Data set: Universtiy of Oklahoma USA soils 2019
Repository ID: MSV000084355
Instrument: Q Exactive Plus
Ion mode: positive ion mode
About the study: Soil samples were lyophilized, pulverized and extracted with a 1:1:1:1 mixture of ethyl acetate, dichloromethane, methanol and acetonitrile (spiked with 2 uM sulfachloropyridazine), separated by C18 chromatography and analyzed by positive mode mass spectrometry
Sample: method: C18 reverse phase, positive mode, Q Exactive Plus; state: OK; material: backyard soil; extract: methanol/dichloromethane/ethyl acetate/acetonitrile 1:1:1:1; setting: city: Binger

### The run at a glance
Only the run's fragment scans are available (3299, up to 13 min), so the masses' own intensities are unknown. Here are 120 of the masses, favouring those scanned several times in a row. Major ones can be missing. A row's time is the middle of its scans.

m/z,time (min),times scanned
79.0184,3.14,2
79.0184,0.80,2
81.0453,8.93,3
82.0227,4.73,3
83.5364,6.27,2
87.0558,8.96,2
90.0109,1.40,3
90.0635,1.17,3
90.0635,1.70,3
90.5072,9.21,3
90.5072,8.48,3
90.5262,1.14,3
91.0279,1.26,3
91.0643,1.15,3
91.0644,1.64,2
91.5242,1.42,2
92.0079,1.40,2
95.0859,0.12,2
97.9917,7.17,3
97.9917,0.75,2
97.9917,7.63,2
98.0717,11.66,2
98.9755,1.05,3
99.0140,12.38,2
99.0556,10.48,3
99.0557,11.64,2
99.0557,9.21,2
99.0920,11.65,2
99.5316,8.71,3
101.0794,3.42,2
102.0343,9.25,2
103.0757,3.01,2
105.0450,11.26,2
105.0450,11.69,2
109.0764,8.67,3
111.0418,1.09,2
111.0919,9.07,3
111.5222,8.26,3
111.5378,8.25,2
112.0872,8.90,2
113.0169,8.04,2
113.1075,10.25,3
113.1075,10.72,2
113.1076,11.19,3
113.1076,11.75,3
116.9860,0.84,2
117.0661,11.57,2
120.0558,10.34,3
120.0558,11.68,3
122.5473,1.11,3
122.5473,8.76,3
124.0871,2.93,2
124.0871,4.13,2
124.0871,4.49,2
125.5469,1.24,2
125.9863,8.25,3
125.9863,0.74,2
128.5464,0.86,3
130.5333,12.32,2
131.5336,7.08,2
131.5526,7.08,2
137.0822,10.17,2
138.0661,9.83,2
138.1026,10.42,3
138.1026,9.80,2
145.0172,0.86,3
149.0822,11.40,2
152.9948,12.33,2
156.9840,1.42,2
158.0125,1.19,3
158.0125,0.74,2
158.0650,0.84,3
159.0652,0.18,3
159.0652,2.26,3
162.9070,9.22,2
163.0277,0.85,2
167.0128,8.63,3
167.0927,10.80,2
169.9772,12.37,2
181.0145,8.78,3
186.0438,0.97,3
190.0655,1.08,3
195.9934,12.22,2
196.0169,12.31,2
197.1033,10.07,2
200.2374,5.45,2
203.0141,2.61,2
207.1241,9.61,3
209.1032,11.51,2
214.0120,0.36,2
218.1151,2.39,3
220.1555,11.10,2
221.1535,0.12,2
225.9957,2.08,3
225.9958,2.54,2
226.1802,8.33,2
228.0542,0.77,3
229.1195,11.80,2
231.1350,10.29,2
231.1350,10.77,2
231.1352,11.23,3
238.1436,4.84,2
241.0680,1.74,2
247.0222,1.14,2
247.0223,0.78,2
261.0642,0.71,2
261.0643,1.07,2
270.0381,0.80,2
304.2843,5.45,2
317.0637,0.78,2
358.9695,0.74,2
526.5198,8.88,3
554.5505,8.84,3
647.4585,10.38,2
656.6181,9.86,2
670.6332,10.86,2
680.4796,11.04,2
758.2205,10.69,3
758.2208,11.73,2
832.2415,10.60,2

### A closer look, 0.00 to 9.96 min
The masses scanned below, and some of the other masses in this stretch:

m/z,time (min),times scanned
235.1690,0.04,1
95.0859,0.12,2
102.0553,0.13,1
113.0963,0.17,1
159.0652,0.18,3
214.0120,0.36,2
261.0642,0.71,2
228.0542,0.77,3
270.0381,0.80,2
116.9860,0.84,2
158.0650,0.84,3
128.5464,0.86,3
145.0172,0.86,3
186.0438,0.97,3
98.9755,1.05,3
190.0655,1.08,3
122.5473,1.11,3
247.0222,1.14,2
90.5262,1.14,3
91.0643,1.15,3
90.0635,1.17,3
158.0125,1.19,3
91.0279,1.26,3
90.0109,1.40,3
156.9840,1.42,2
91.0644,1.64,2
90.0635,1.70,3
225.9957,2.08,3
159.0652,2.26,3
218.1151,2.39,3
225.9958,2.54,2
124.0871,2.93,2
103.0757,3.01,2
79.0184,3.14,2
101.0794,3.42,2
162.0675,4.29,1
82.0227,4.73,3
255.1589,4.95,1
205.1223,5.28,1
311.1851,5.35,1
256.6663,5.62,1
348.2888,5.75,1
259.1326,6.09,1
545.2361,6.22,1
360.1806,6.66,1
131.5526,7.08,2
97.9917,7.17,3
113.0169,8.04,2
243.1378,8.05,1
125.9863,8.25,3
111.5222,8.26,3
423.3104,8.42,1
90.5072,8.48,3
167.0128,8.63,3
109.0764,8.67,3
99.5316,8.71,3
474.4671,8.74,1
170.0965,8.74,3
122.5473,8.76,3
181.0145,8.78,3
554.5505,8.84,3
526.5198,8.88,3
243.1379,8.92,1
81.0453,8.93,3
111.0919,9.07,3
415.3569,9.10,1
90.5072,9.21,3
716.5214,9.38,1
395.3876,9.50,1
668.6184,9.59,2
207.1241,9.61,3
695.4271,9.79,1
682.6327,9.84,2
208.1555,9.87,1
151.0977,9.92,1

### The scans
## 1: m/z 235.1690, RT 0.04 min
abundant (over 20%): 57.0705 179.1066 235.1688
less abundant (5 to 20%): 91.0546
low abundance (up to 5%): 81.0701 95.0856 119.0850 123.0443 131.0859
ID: Composition C15H23O2+; not identified further. (p = 1.00).
Peaks:
235.1688: C15H23O2+ (precursor)
179.1066: C11H15O2+ loss of C4H8
131.0859: C10H11+
123.0443: C7H7O2+
119.0850: C9H11+
95.0856: C7H11+
91.0546: C7H7+
81.0701: C6H9+
57.0705: C4H9+

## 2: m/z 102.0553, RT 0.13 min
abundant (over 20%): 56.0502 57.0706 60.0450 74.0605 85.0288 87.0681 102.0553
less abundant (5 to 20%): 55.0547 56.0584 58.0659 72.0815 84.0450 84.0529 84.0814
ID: Composition C4H8NO2+; not identified further. (p = 1.00).
Peaks:
102.0553: C4H8NO2+ (precursor)
85.0288: C4H5O2+ loss of NH3
84.0450: C4H6NO+ loss of H2O
74.0605: C3H8NO+ loss of CO
60.0450: C2H6NO+ loss of C2H2O
58.0659: C3H8N+ loss of CO2
56.0502: C3H6N+ loss of CH2O2

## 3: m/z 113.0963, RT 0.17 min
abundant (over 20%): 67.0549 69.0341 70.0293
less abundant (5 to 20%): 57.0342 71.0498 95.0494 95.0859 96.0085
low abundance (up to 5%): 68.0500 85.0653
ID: C7H13O+; most likely C7H12O as [M+H]+. No structure assigned. (p = 0.98).
Ranked candidates for C7H12O [M+H]+:
4-Heptenal, CCC=CCCC=O: 0.26
1,6-Heptadien-4-ol, C=CCC(O)CC=C: 0.04
none of these: 0.70
Peaks:
95.0859: C7H11+ loss of H2O
85.0653: C5H9O+ loss of C2H4
71.0498: C4H7O+ loss of C3H6
69.0341: C4H5O+ loss of C3H8
67.0549: C5H7+ loss of C2H6O
57.0342: C3H5O+ loss of C4H8

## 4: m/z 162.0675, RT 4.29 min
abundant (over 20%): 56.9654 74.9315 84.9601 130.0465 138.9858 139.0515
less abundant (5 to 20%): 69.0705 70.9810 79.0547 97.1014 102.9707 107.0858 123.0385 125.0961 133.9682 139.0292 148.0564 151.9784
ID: By mass alone: 97.1014 C7H13+, 79.0547 C6H7+, 69.0705 C5H9+.

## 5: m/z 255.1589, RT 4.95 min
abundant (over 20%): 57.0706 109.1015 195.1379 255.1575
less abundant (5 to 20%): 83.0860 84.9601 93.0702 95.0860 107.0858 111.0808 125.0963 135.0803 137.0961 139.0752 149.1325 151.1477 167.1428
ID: Composition C14H23O4+; not identified further. (p = 0.99).
Peaks:
255.1575: C14H23O4+ (precursor)
195.1379: C12H19O2+ loss of C2H4O2
167.1428: C11H19O+ loss of C3H4O3
151.1477: C11H19+
149.1325: C11H17+
139.0752: C8H11O2+
137.0961: C9H13O+
135.0803: C9H11O+
125.0963: C8H13O+
111.0808: C7H11O+
109.1015: C8H13+
107.0858: C8H11+
95.0860: C7H11+
93.0702: C7H9+
83.0860: C6H11+
57.0706: C4H9+

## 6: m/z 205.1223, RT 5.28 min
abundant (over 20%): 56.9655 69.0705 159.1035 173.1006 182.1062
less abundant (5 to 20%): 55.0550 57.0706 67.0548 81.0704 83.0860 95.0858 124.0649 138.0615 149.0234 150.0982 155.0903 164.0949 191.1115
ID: Tentative composition C13H17O2+. Some main peaks are unassigned, so the spectrum may be mixed.

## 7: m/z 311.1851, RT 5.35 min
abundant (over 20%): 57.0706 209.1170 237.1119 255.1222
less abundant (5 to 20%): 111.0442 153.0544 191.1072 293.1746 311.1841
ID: Composition C17H27O5+; not identified further. (p = 0.99).
Peaks:
311.1841: C17H27O5+ (precursor)
293.1746: C17H25O4+ loss of H2O
255.1222: C13H19O5+ loss of C4H8
237.1119: C13H17O4+ loss of C4H10O
209.1170: C12H17O3+
191.1072: C12H15O2+
153.0544: C8H9O3+
111.0442: C6H7O2+
57.0706: C4H9+

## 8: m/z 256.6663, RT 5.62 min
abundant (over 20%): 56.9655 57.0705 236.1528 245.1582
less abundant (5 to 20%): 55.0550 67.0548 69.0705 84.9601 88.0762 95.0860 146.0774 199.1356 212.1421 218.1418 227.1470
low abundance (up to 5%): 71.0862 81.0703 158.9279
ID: By mass alone: 55.0550 C4H7+.

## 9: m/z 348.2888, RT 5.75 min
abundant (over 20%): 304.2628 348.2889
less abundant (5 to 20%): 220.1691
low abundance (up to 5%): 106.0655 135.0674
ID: Tentative composition C22H38NO2+. (p = 0.51).
Peaks:
348.2889: C22H38NO2+ (precursor)
304.2628: C20H34NO+ loss of C2H4O
220.1691: C14H22NO+
135.0674: C8H9NO+•
106.0655: C7H8N+

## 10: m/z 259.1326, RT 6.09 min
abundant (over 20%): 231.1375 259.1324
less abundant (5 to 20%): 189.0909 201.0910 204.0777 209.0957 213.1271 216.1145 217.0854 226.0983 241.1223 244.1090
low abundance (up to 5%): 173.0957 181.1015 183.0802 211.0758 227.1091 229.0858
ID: Composition C16H19O3+; not identified further. (p = 1.00).
Peaks:
259.1324: C16H19O3+ (precursor)
244.1090: C15H16O3+•
241.1223: C16H17O2+ loss of H2O
231.1375: C15H19O2+ loss of CO
229.0858: C14H13O3+ loss of C2H6
226.0983: C15H14O2+•
217.0854: C13H13O3+ loss of C3H6
216.1145: C14H16O2+•
213.1271: C15H17O+ loss of CH2O2
211.0758: C14H11O2+
209.0957: C15H13O+
204.0777: C12H12O3+•
201.0910: C13H13O2+ loss of C3H6O
189.0909: C12H13O2+ loss of C4H6O
183.0802: C13H11O+ loss of C3H8O2
181.1015: C14H13+ loss of C2H6O3
173.0957: C12H13O+ loss of C4H6O2

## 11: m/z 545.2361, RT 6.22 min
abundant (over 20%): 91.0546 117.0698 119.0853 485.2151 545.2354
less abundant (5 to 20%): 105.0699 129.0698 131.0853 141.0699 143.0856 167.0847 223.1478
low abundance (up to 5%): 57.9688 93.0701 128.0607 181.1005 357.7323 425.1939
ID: C27H38NaO10+; most likely C27H38O10 as [M+Na]+. No structure assigned. (p = 0.92).
Peaks:
545.2354: C27H38NaO10+ (precursor)
485.2151: C25H34NaO8+ loss of C2H4O2
425.1939: C23H30NaO6+
223.1478: C17H19+
143.0856: C11H11+
141.0699: C11H9+
131.0853: C10H11+
129.0698: C10H9+
119.0853: C9H11+
117.0698: C9H9+
105.0699: C8H9+
93.0701: C7H9+
91.0546: C7H7+

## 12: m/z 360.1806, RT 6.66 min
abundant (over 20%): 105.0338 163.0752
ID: Composition C20H26NO5+; not identified further. (p = 0.96). Class: Benzene and substituted derivatives.
Peaks:
163.0752: C10H11O2+
105.0338: C7H5O+

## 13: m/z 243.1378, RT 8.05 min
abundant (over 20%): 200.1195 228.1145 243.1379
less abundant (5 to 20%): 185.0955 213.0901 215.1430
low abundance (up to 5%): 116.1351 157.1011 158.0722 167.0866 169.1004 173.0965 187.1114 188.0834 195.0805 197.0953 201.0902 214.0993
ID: Composition C16H19O2+; not identified further. (p = 1.00).
Peaks:
243.1379: C16H19O2+ (precursor)
228.1145: C15H16O2+•
215.1430: C15H19O+ loss of CO
200.1195: C14H16O+•
195.0805: C14H11O+
187.1114: C13H15O+ loss of C3H4O
185.0955: C13H13O+ loss of C3H6O
173.0965: C12H13O+ loss of C4H6O
167.0866: C13H11+ loss of C3H8O2
157.1011: C12H13+ loss of C4H6O2

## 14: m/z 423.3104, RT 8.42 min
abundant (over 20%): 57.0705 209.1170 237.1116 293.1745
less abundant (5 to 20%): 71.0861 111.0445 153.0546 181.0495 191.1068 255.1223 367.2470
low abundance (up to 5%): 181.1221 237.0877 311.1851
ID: C25H43O5+; most likely C25H42O5 as [M+H]+. No structure assigned. (p = 0.86).
Peaks:
367.2470: C21H35O5+ loss of C4H8
311.1851: C17H27O5+
293.1745: C17H25O4+
255.1223: C13H19O5+
237.1116: C13H17O4+
209.1170: C12H17O3+
191.1068: C12H15O2+
181.1221: C11H17O2+
181.0495: C9H9O4+
153.0546: C8H9O3+
111.0445: C6H7O2+
71.0861: C5H11+
57.0705: C4H9+

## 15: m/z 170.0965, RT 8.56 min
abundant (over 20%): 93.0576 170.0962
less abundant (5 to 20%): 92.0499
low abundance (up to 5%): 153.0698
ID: [M+H]+, C12H11N, c1ccc(Nc2ccccc2)cc1, Diphenylamine [level 2]. Compound class: Benzenoids / Benzene and substituted derivatives.
Peaks:
170.0962: C12H12N+ (precursor)
153.0698: C12H9+ loss of NH3
93.0576: C6H7N+•
92.0499: C6H6N+ (*Nc1ccccc1)

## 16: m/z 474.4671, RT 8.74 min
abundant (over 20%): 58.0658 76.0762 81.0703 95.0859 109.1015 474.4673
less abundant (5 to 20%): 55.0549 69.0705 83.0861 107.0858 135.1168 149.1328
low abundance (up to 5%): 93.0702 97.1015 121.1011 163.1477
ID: Composition C32H60NO+; not identified further. (p = 0.98). Class: Steroids and steroid derivatives.
Peaks:
474.4673: C32H60NO+ (precursor)
163.1477: C12H19+
149.1328: C11H17+
135.1168: C10H15+
121.1011: C9H13+
109.1015: C8H13+
107.0858: C8H11+
97.1015: C7H13+
95.0859: C7H11+
93.0702: C7H9+
83.0861: C6H11+
81.0703: C6H9+
76.0762: C3H10NO+
69.0705: C5H9+
58.0658: C3H8N+
55.0549: C4H7+

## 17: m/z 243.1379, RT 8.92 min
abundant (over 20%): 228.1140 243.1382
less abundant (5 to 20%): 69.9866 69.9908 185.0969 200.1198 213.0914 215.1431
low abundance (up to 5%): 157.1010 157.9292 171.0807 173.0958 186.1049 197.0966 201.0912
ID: Composition C16H19O2+; not identified further. (p = 1.00).
Peaks:
243.1382: C16H19O2+ (precursor)
228.1140: C15H16O2+•
215.1431: C15H19O+ loss of CO
213.0914: C14H13O2+ loss of C2H6
201.0912: C13H13O2+ loss of C3H6
200.1198: C14H16O+•
197.0966: C14H13O+ loss of C2H6O
185.0969: C13H13O+ loss of C3H6O
173.0958: C12H13O+ loss of C4H6O
171.0807: C12H11O+ loss of C4H8O
157.1010: C12H13+ loss of C4H6O2

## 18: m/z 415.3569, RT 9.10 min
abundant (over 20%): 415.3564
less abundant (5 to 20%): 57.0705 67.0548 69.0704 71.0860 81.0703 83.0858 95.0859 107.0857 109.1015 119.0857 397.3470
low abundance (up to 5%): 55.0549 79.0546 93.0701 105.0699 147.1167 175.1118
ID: Composition C28H47O2+; not identified further. (p = 1.00). Class: Steroids and steroid derivatives.
Peaks:
415.3564: C28H47O2+ (precursor)
397.3470: C28H45O+ loss of H2O
175.1118: C12H15O+
147.1167: C11H15+
119.0857: C9H11+
109.1015: C8H13+
107.0857: C8H11+
105.0699: C8H9+
95.0859: C7H11+
93.0701: C7H9+
83.0858: C6H11+
81.0703: C6H9+
79.0546: C6H7+
71.0860: C5H11+
69.0704: C5H9+
67.0548: C5H7+
57.0705: C4H9+
55.0549: C4H7+

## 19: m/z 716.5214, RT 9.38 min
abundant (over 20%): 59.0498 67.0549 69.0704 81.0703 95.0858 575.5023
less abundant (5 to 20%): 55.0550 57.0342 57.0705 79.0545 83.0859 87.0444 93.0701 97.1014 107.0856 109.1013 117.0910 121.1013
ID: PE 34:2, C39H74NO8P, [M+H]+; phosphatidylethanolamine by its class-specific fragments.
Peaks:
575.5023: C37H67O4+
121.1013: C9H13+
117.0910: C6H13O2+
109.1013: C8H13+
107.0856: C8H11+
97.1014: C7H13+
95.0858: C7H11+
93.0701: C7H9+
87.0444: C4H7O2+
83.0859: C6H11+
81.0703: C6H9+
79.0545: C6H7+
69.0704: C5H9+
67.0549: C5H7+
59.0498: C3H7O+
57.0705: C4H9+
57.0342: C3H5O+
55.0550: C4H7+

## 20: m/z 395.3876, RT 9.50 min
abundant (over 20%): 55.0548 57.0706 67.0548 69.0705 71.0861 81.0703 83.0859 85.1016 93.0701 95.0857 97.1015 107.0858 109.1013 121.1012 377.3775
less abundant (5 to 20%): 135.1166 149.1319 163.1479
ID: Composition C26H51O2+; not identified further. (p = 0.98).
Peaks:
377.3775: C26H49O+ loss of H2O
163.1479: C12H19+
149.1319: C11H17+
135.1166: C10H15+
121.1012: C9H13+
109.1013: C8H13+
107.0858: C8H11+
97.1015: C7H13+
95.0857: C7H11+
93.0701: C7H9+
85.1016: C6H13+
83.0859: C6H11+
81.0703: C6H9+
71.0861: C5H11+
69.0705: C5H9+
67.0548: C5H7+
57.0706: C4H9+
55.0548: C4H7+

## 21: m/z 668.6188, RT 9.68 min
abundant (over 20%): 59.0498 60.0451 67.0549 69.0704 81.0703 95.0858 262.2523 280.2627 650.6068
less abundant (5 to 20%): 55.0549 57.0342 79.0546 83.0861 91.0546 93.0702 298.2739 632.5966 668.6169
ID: C41H82NO5+; most likely C41H81NO5 as [M+H]+. No structure assigned. (p = 0.85).
Peaks:
668.6169: C41H82NO5+ (precursor)
650.6068: C41H80NO4+ loss of H2O
632.5966: C41H78NO3+ loss of 2 H2O
298.2739: C18H36NO2+
262.2523: C18H32N+
95.0858: C7H11+
93.0702: C7H9+
91.0546: C7H7+
83.0861: C6H11+
81.0703: C6H9+
79.0546: C6H7+
69.0704: C5H9+
67.0549: C5H7+
60.0451: C2H6NO+
59.0498: C3H7O+
57.0342: C3H5O+
55.0549: C4H7+

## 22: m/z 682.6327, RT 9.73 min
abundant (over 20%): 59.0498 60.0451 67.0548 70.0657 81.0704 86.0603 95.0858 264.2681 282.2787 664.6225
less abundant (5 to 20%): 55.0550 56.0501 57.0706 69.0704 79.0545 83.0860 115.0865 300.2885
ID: Tentatively the lipid Cer 42:1;O4 (C42H83NO5, [M+H]+). (p = 0.51).
Peaks:
664.6225: C42H82NO4+ loss of H2O
282.2787: C18H36NO+
264.2681: C18H34N+
95.0858: C7H11+
86.0603: C4H8NO+
83.0860: C6H11+
81.0704: C6H9+
79.0545: C6H7+
70.0657: C4H8N+
69.0704: C5H9+
67.0548: C5H7+
60.0451: C2H6NO+
59.0498: C3H7O+
57.0706: C4H9+
56.0501: C3H6N+
55.0550: C4H7+

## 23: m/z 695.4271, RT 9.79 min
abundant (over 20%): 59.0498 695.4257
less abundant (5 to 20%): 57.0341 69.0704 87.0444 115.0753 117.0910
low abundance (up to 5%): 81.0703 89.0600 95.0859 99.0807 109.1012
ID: Tentative formulas, best first: C38H64O9P+, score 0.30; C40H59N2O8+, score 0.18. By mass alone: 117.0910 C6H13O2+, 115.0753 C6H11O2+, 89.0600 C4H9O2+, 87.0444 C4H7O2+, 81.0703 C6H9+, 69.0704 C5H9+, 59.0498 C3H7O+, 57.0341 C3H5O+.

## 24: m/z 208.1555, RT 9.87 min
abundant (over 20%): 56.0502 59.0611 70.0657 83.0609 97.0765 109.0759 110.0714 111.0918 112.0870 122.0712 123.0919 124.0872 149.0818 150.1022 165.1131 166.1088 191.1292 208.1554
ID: Composition C10H18N5+; not identified further. (p = 0.93).
Peaks:
208.1554: C10H18N5+ (precursor)
191.1292: C10H15N4+ loss of NH3
166.1088: C7H12N5+ loss of C3H6
165.1131: C8H13N4+ loss of C2H5N
150.1022: C8H12N3+ loss of C2H6N2
149.0818: C7H9N4+ loss of C3H9N
124.0872: C6H10N3+ loss of C4H8N2
123.0919: C7H11N2+ loss of C3H7N3
122.0712: C6H8N3+ loss of C4H10N2
112.0870: C5H10N3+ loss of C5H8N2
111.0918: C6H11N2+ loss of C4H7N3
110.0714: C5H8N3+ loss of C5H10N2
109.0759: C6H9N2+ loss of C4H9N3
97.0765: C5H9N2+
83.0609: C4H7N2+
70.0657: C4H8N+
59.0611: C2H7N2+
56.0502: C3H6N+

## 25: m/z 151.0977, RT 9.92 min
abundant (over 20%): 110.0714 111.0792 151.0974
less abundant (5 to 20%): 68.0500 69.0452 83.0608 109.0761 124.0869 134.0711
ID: Composition C7H11N4+; not identified further. (p = 0.99).
Peaks:
151.0974: C7H11N4+ (precursor)
134.0711: C7H8N3+ loss of NH3
124.0869: C6H10N3+ loss of HCN
110.0714: C5H8N3+ loss of C2H3N
109.0761: C6H9N2+ loss of CH2N2
83.0608: C4H7N2+ loss of C3H4N2
69.0452: C3H5N2+ loss of C4H6N2
68.0500: C4H6N+ loss of C3H5N3

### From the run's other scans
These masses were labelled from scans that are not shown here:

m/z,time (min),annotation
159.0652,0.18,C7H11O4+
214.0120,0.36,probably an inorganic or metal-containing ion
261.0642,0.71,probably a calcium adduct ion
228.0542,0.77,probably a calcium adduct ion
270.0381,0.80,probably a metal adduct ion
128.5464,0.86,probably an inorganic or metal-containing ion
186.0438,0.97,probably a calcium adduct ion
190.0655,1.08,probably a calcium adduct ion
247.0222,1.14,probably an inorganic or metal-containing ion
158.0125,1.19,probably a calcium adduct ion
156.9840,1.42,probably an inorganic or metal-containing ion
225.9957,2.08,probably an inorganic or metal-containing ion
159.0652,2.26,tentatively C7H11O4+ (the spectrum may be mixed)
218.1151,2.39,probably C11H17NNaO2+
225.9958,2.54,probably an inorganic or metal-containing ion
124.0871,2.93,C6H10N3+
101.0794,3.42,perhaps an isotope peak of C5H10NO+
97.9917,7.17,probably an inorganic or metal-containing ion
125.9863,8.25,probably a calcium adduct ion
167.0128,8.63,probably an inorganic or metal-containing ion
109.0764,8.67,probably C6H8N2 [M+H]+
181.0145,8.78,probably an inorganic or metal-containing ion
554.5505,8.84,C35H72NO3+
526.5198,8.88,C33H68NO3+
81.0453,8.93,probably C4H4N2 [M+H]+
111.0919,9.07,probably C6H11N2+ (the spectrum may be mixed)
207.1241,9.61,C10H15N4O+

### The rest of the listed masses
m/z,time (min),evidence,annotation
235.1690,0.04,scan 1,C15H23O2+
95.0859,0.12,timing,probably [M+H-H2O]+ of the molecule that gives 113.0963 (C7H12O)
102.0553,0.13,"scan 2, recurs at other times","C4H8NO2+ (perhaps background, or a peak's tail)"
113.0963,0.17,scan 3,probably C7H12O [M+H]+
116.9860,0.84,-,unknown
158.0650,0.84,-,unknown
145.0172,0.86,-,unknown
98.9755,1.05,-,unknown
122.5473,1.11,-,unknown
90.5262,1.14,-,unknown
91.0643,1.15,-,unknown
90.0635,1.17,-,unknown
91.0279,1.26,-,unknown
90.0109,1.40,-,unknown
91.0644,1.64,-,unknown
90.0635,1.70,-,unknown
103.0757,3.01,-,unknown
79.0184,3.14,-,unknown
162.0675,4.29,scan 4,unknown
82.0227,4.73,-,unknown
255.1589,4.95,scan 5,C14H23O4+
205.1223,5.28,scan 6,tentatively C13H17O2+ (the spectrum may be mixed)
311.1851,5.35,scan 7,C17H27O5+
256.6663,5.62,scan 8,unknown
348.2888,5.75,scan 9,tentatively C22H38NO2+
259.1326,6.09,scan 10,C16H19O3+
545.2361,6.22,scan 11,probably C27H38O10 [M+Na]+
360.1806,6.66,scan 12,C20H26NO5+
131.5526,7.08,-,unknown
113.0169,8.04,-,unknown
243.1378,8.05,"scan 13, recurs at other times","C16H19O2+ (perhaps background, or a peak's tail)"
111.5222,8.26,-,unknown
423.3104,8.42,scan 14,probably C25H42O5 [M+H]+
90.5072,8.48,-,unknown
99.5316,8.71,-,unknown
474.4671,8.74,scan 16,C32H60NO+
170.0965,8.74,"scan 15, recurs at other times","putatively Diphenylamine, C12H11N [M+H]+ (perhaps background, or a peak's tail)"
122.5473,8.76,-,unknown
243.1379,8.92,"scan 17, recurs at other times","C16H19O2+ (perhaps background, or a peak's tail)"
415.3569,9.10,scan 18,C28H47O2+
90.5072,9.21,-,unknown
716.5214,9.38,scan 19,"PE 34:2, C39H74NO8P [M+H]+"
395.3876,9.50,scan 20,C26H51O2+
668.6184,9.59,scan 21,probably C41H81NO5 [M+H]+
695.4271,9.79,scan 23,unknown
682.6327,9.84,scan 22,"tentatively Cer 42:1;O4, C42H83NO5 [M+H]+"
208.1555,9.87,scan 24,C10H18N5+
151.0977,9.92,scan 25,C7H11N4+

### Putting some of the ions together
- At 0.17 min, 2 masses probably come from one molecule, C7H12O: 113.0963 [M+H]+ and 95.0859 [M+H-H2O]+.